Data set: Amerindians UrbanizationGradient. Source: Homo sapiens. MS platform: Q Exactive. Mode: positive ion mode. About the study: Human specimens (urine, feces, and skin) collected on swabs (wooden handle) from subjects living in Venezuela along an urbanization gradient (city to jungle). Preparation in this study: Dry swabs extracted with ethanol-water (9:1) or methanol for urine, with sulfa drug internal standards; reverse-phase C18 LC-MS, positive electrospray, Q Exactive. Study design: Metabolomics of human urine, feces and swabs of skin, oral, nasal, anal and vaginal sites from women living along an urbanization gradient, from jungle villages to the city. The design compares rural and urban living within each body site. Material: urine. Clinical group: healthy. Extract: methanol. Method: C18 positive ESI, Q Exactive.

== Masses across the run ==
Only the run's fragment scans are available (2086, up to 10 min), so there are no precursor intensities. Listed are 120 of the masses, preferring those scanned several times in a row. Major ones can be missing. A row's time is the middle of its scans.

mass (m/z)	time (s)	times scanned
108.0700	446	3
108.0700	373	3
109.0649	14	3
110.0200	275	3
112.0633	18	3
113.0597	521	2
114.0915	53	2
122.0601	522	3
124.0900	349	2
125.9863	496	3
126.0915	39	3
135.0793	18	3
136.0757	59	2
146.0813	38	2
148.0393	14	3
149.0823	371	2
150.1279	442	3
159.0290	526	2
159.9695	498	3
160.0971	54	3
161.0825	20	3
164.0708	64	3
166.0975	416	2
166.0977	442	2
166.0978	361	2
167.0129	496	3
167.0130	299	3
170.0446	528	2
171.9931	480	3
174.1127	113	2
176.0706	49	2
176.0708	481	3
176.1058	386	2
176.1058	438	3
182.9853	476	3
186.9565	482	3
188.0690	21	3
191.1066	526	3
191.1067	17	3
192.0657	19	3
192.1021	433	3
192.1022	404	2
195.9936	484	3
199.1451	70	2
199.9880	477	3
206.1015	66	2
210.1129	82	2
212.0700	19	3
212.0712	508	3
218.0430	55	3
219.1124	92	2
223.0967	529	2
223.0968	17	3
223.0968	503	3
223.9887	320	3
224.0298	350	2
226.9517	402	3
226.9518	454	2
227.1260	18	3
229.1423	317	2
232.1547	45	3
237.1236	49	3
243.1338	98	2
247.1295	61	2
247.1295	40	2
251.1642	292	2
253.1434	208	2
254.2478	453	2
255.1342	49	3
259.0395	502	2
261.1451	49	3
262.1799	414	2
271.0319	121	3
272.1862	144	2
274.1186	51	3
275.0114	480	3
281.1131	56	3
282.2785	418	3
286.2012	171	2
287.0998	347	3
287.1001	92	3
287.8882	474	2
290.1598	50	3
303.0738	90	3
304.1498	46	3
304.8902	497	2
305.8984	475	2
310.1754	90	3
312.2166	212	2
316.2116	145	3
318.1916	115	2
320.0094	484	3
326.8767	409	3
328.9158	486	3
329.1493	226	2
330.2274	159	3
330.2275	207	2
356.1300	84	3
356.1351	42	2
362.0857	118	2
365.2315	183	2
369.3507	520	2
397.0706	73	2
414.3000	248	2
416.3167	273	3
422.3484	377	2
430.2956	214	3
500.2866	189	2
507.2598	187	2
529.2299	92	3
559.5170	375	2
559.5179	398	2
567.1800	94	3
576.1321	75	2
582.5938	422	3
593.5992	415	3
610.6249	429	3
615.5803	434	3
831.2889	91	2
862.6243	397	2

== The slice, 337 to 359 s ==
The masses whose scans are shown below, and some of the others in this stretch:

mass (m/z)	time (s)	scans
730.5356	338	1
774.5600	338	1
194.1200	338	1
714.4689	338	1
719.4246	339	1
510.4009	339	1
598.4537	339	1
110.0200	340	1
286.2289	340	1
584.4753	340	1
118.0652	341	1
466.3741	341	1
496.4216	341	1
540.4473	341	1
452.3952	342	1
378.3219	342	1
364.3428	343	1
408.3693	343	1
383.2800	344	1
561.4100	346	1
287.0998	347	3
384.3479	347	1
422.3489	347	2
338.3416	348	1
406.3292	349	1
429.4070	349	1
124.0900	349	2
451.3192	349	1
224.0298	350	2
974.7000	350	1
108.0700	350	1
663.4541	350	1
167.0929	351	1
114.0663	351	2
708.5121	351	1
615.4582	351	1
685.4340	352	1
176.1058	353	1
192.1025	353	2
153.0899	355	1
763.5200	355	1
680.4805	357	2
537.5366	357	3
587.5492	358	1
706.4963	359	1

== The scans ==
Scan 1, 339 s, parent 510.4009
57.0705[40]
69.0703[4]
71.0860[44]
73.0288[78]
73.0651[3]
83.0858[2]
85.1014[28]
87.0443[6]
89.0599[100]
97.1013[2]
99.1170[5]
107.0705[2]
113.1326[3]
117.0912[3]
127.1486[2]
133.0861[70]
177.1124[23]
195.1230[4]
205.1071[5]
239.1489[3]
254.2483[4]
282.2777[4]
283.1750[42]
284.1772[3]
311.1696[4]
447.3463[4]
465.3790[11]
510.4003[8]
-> C26H56NO8+; most likely C26H52O8 as [M+NH4]+. No structure assigned.
Fragment ions:
  m/z 510.4003 C26H56NO8+ (precursor)
  m/z 465.3790 C25H53O7+ loss of CH3NO
  m/z 283.1750 C12H27O7+
  m/z 254.2483 C16H32NO+
  m/z 205.1071 C9H17O5+
  m/z 177.1124 C8H17O4+
  m/z 133.0861 C6H13O3+
  m/z 99.1170 C7H15+
  m/z 89.0599 C4H9O2+
  m/z 87.0443 C4H7O2+
  m/z 85.1014 C6H13+
  m/z 73.0288 C3H5O2+
  m/z 71.0860 C5H11+
  m/z 57.0705 C4H9+

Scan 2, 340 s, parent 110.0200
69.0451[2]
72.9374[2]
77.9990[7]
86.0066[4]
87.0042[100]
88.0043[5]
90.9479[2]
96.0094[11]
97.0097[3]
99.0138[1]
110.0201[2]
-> Likely inorganic or metal-containing ion. This scan alone may not settle the call.

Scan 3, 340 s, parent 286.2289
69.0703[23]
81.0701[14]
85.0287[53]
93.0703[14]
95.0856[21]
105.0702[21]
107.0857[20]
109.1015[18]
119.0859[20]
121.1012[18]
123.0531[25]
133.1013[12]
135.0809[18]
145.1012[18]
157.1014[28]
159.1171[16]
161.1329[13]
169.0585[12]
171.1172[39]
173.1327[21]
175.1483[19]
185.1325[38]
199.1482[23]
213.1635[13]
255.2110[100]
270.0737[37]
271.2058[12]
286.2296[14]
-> By mass alone: 173.1327 C13H17+, 171.1172 C13H15+, 161.1329 C12H17+, 159.1171 C12H15+, 157.1014 C12H13+, 145.1012 C11H13+, 133.1013 C10H13+, 121.1012 C9H13+, 119.0859 C9H11+, 109.1015 C8H13+, 107.0857 C8H11+, 105.0702 C8H9+, 95.0856 C7H11+, 93.0703 C7H9+, 85.0287 C4H5O2+, 81.0701 C6H9+, 69.0703 C5H9+. No formula scored well. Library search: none.

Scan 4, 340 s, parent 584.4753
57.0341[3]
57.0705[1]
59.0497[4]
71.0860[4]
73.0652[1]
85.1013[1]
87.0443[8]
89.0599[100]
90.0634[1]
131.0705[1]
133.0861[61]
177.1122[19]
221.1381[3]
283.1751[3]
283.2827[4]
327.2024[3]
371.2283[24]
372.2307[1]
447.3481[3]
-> [M+NH4]+ of C30H62O9; a weak lead is CCCCCCCCCCCCCCOCCOCCOCCOCCOCCOCCOCCOCCO or something close to it. Likely class: Organooxygen compounds.
Fragment ions:
  m/z 371.2283 C16H35O9+
  m/z 177.1122 C8H17O4+
  m/z 133.0861 C6H13O3+
  m/z 89.0599 C4H9O2+
  m/z 87.0443 C4H7O2+
  m/z 59.0497 C3H7O+

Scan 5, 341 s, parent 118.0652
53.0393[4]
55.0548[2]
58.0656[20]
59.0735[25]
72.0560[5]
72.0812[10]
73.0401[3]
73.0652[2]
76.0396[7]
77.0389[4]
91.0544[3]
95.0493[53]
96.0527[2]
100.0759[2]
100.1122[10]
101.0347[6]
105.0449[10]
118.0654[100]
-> The ion is C8H8N+.

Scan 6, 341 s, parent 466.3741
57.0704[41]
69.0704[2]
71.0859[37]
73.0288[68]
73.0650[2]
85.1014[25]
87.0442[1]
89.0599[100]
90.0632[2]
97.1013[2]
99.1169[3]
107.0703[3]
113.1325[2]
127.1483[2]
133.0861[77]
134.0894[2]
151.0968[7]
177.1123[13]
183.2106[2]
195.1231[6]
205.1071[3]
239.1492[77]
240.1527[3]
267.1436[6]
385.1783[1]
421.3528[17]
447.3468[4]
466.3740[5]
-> C24H52NO7+; most likely C24H48O7 as [M+NH4]+. No structure assigned. Likely class: Carboxylic acids and derivatives.
Fragment ions:
  m/z 466.3740 C24H52NO7+ (precursor)
  m/z 421.3528 C23H49O6+ loss of CH3NO
  m/z 267.1436 C11H23O7+ loss of C13H29N
  m/z 239.1492 C10H23O6+
  m/z 195.1231 C8H19O5+
  m/z 151.0968 C6H15O4+
  m/z 85.1014 C6H13+
  m/z 73.0288 C3H5O2+
  m/z 71.0859 C5H11+
  m/z 57.0704 C4H9+
Possible structures for C24H48O7 [M+NH4]+ (probability):
  CCCCCCCCCCCCCC(=O)OCCOCCOCCOCCOCCO (0.07)
  CCCCCCCCCCCCCOCCOCCOCCOCCOCCOC=O (in silico) (0.07)
  CCCCCCCCCCCCOCCOCCOCCOCCOCCOC(C)=O (0.04)
  other (0.82)

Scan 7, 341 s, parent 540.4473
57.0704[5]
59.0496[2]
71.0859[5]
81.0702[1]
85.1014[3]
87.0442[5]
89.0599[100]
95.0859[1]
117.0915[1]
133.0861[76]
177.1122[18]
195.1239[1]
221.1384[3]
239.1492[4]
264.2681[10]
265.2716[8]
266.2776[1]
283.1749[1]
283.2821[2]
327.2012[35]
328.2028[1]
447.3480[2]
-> [M+NH4]+ of C28H58O8; a weak lead is CCCCCCCCCCCCCCOCCOCCOCCOCCOCCOCCOCCO or something close to it. Likely class: Organooxygen compounds.
Fragment ions:
  m/z 327.2012 C14H31O8+
  m/z 264.2681 C18H34N+
  m/z 87.0442 C4H7O2+
  m/z 71.0859 C5H11+
  m/z 57.0704 C4H9+

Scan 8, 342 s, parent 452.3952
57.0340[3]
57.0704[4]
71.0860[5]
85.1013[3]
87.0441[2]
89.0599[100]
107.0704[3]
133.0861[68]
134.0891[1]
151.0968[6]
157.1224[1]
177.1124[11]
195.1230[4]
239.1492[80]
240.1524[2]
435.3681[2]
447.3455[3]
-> [M+NH4]+ of C24H50O6; probably CCCCCCCCCCCCCCOCCOCCOCCOCCOCCO or a near isomer.
Fragment ions:
  m/z 239.1492 C10H23O6+
  m/z 195.1230 C8H19O5+
  m/z 151.0968 C6H15O4+
  m/z 71.0860 C5H11+
  m/z 57.0704 C4H9+

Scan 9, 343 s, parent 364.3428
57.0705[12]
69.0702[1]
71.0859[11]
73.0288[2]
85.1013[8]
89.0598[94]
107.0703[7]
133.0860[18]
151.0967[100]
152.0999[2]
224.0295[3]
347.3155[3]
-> [M+NH4]+ of C20H42O4; a weak lead is 2-[2-(2-tetradecoxyethoxy)ethoxy]ethanol, CCCCCCCCCCCCCCOCCOCCOCCO or something close to it.
Fragment ions:
  m/z 151.0967 C6H15O4+
  m/z 107.0703 C4H11O3+
  m/z 85.1013 C6H13+
  m/z 71.0859 C5H11+
  m/z 57.0705 C4H9+

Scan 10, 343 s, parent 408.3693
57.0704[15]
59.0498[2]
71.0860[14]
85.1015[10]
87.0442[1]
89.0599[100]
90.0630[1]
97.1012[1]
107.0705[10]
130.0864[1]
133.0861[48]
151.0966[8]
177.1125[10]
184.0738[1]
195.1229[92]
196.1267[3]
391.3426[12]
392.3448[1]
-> C22H50NO5+; most likely C22H46O5 as [M+NH4]+. No structure assigned. Likely class: Organooxygen compounds.
Fragment ions:
  m/z 391.3426 C22H47O5+ loss of NH3
  m/z 195.1229 C8H19O5+
  m/z 151.0966 C6H15O4+
  m/z 107.0705 C4H11O3+
  m/z 85.1015 C6H13+
  m/z 71.0860 C5H11+
  m/z 57.0704 C4H9+
Possible structures for C22H46O5 [M+NH4]+ (probability):
  2-[2-[2-(2-tetradecoxyethoxy)ethoxy]ethoxy]ethanol, CCCCCCCCCCCCCCOCCOCCOCCOCCO (0.30)
  CCCCCCCCCCCCC(C)OCCOCCOCCOCCO (in silico) (0.03)
  other (0.67)

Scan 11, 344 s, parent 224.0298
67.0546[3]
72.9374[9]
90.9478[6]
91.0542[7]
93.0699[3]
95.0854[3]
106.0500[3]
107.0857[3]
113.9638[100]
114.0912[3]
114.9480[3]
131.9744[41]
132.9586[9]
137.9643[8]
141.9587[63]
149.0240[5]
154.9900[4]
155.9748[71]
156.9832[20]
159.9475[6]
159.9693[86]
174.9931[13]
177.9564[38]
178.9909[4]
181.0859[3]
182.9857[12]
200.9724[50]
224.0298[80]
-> Likely inorganic or metal-containing ion.

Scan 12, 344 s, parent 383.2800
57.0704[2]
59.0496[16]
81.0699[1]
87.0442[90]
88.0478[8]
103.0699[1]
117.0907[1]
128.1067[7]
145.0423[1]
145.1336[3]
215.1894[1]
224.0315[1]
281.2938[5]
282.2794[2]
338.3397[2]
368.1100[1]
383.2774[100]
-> By mass alone: 87.0442 C4H7O2+, 59.0496 C3H7O+. No formula scored well. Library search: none.

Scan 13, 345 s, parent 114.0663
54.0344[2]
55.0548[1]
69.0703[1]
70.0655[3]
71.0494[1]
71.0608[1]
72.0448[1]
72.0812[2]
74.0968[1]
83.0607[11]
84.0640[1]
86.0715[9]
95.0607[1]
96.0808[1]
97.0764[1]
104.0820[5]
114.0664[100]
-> C4H8N3O+; most likely C4H7N3O as [M+H]+. No structure assigned.

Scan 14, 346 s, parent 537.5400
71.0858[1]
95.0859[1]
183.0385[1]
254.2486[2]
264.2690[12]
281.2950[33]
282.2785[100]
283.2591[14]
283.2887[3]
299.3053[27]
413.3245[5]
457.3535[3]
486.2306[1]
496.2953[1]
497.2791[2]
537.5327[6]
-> [M+H]+ of C34H68N2O2; probably N-[2-(hexadecanoylamino)ethyl]hexadecanamide, CCCCCCCCCCCCCCCC(=O)NCCNC(=O)CCCCCCCCCCCCCCC or a near isomer. Likely class: Fatty Acyls.
Fragment ions:
  m/z 537.5327 C34H69N2O2+ (precursor)
  m/z 299.3053 C18H39N2O+
  m/z 282.2785 C18H36NO+
  m/z 281.2950 C18H37N2+
  m/z 264.2690 C18H34N+

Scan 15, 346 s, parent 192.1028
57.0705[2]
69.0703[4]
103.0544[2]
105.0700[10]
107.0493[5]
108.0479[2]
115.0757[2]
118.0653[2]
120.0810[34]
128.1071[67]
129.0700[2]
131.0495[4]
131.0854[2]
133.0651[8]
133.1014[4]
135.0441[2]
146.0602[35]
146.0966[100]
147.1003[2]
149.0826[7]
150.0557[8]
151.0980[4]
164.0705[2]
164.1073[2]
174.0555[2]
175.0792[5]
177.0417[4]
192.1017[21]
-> The ion is C11H14NO2+.
Fragment ions:
  m/z 192.1017 C11H14NO2+ (precursor)
  m/z 150.0557 C8H8NO2+ loss of C3H6
  m/z 146.0966 C10H12N+ loss of CH2O2
  m/z 146.0602 C9H8NO+ loss of C2H6O
  m/z 133.1014 C10H13+ loss of CHNO2
  m/z 133.0651 C9H9O+ loss of C2H5NO
  m/z 131.0495 C9H7O+ loss of C2H7NO
  m/z 120.0810 C8H10N+ loss of C3H4O2
  m/z 107.0493 C7H7O+ loss of C4H7NO
  m/z 105.0700 C8H9+ loss of C3H5NO2
  m/z 69.0703 C5H9+ loss of C6H5NO2

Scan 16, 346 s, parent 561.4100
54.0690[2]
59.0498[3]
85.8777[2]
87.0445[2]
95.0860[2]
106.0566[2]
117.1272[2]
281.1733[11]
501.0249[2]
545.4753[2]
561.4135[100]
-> By mass alone: 117.1272 C7H17O+, 95.0860 C7H11+, 87.0445 C4H7O2+, 59.0498 C3H7O+. No formula scored well. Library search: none.

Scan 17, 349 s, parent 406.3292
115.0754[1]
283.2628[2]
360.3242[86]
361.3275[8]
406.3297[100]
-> Ion formula probably C23H45NNaO3+.
Fragment ions:
  m/z 406.3297 C23H45NNaO3+ (precursor)
  m/z 360.3242 C22H43NNaO+ loss of CH2O2

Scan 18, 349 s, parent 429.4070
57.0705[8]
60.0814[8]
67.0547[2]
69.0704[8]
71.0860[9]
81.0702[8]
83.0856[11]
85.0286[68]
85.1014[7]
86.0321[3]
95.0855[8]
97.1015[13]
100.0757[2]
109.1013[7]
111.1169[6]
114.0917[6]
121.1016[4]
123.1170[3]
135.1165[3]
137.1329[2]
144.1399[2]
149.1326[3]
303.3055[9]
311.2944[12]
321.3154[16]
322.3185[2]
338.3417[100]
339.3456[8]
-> Ion formula probably C25H53N2O3+. This scan alone may not settle the call.
Fragment ions:
  m/z 338.3417 C22H44NO+ loss of C3H9NO2
  m/z 321.3154 C22H41O+
  m/z 311.2944 C20H39O2+ loss of C5H14N2O
  m/z 303.3055 C22H39+
  m/z 114.0917 C6H12NO+
  m/z 111.1169 C8H15+
  m/z 109.1013 C8H13+
  m/z 97.1015 C7H13+
  m/z 95.0855 C7H11+
  m/z 85.1014 C6H13+
  m/z 85.0286 C4H5O2+
  m/z 83.0856 C6H11+
  m/z 81.0702 C6H9+
  m/z 71.0860 C5H11+
  m/z 69.0704 C5H9+
  m/z 60.0814 C3H10N+
  m/z 57.0705 C4H9+

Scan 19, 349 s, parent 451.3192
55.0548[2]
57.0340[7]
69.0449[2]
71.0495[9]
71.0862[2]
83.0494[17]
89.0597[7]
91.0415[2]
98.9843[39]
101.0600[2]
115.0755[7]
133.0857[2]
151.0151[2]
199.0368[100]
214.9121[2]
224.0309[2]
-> Ion formula probably C28H44NaO3+. Another ion of the same compound would help confirm this.
Fragment ions:
  m/z 199.0368 C10H8NaO3+
  m/z 115.0755 C6H11O2+
  m/z 83.0494 C5H7O+
  m/z 71.0495 C4H7O+
  m/z 57.0340 C3H5O+

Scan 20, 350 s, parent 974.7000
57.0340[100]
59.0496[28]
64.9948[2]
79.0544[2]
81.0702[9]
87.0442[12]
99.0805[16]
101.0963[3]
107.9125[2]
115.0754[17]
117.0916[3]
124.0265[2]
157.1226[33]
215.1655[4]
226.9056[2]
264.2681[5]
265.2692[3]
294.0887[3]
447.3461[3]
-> By mass alone: 157.1226 C9H17O2+, 87.0442 C4H7O2+, 81.0702 C6H9+, 59.0496 C3H7O+, 57.0340 C3H5O+. No formula scored well. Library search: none.

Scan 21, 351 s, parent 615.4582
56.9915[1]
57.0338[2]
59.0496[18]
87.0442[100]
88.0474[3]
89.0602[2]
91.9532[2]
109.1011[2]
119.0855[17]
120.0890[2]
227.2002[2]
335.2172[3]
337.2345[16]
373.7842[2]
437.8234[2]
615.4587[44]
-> Ion formula probably C36H64NaO6+.
Fragment ions:
  m/z 615.4587 C36H64NaO6+ (precursor)
  m/z 337.2345 C18H34NaO4+
  m/z 119.0855 C9H11+
  m/z 87.0442 C4H7O2+
  m/z 59.0496 C3H7O+

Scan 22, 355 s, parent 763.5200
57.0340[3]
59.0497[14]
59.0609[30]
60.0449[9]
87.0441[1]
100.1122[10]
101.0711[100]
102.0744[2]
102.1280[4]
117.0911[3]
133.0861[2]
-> Ion formula probably C38H76NaO13+. Another ion of the same compound would help confirm this. Much of the strong signal is not assigned to this ion.

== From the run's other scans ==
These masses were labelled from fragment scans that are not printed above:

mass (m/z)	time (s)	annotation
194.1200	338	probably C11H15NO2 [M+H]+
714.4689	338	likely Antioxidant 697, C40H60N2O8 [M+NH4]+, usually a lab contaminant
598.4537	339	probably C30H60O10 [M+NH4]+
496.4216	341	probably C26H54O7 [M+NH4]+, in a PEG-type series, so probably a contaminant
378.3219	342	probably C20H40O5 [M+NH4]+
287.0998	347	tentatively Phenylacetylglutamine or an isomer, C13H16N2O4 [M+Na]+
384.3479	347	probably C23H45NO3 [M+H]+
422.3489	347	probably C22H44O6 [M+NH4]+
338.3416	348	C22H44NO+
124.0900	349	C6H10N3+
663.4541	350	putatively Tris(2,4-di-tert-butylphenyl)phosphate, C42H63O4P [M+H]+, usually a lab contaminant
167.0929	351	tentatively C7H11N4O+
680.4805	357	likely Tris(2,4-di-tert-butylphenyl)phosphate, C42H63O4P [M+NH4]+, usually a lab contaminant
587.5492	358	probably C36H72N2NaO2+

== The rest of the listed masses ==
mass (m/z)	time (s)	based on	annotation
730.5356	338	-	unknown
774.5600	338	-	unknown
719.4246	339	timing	probably [M+Na]+ of the molecule that gives 714.4689 (likely Antioxidant 697), usually a lab contaminant
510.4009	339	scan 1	probably C26H52O8 [M+NH4]+
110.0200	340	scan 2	probably an inorganic or metal-containing ion
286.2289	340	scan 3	unknown
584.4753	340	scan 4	tentatively CCCCCCCCCCCCCCOCCOCCOCCOCCOCCOCCOCCOCCO or an isomer, C30H62O9 [M+NH4]+, usually a lab contaminant
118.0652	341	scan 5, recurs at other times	probably C8H8N+ (perhaps background, or a peak's tail)
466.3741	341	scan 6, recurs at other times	probably C24H48O7 [M+NH4]+ (perhaps background, or a peak's tail)
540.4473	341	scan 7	tentatively CCCCCCCCCCCCCCOCCOCCOCCOCCOCCOCCOCCO or an isomer, C28H58O8 [M+NH4]+, usually a lab contaminant
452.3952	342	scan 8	likely CCCCCCCCCCCCCCOCCOCCOCCOCCOCCO or an isomer, C24H50O6 [M+NH4]+, usually a lab contaminant
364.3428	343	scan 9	tentatively 2-[2-(2-tetradecoxyethoxy)ethoxy]ethanol or an isomer, C20H42O4 [M+NH4]+, usually a lab contaminant
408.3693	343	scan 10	probably C22H46O5 [M+NH4]+, in a PEG-type series, so probably a contaminant
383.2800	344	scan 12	unknown
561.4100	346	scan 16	unknown
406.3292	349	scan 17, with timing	probably [M+Na]+ of the molecule that gives 384.3479 (C23H45NO3)
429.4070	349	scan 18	tentatively C25H53N2O3+
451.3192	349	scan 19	tentatively C28H44NaO3+
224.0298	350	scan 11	probably an inorganic or metal-containing ion
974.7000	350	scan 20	unknown
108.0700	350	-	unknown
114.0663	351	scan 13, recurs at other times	probably C4H7N3O [M+H]+ (perhaps background, or a peak's tail)
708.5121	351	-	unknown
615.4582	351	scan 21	tentatively C36H64NaO6+
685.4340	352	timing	probably [M+Na]+ of the molecule that gives 663.4541 (putatively Tris(2,4-di-tert-butylphenyl)phosphate), usually a lab contaminant
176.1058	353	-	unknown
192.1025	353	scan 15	C11H14NO2+
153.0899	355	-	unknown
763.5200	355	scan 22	tentatively C38H76NaO13+ (the spectrum may be mixed)
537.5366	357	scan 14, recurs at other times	likely N-[2-(hexadecanoylamino)ethyl]hexadecanamide or an isomer, C34H68N2O2 [M+H]+, usually a lab contaminant (perhaps background, or a peak's tail)
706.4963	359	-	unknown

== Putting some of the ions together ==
- At 338 s, 2 masses probably come from one molecule, likely Antioxidant 697 (C40H60N2O8), usually a lab contaminant: 714.4689 [M+NH4]+ and 719.4246 [M+Na]+.
- At 347 s, 2 masses probably come from one molecule, C23H45NO3: 384.3479 [M+H]+ and 406.3292 [M+Na]+.
- At 350 s, 2 masses probably come from one molecule, putatively Tris(2,4-di-tert-butylphenyl)phosphate (C42H63O4P), usually a lab contaminant: 663.4541 [M+H]+ and 685.4340 [M+Na]+.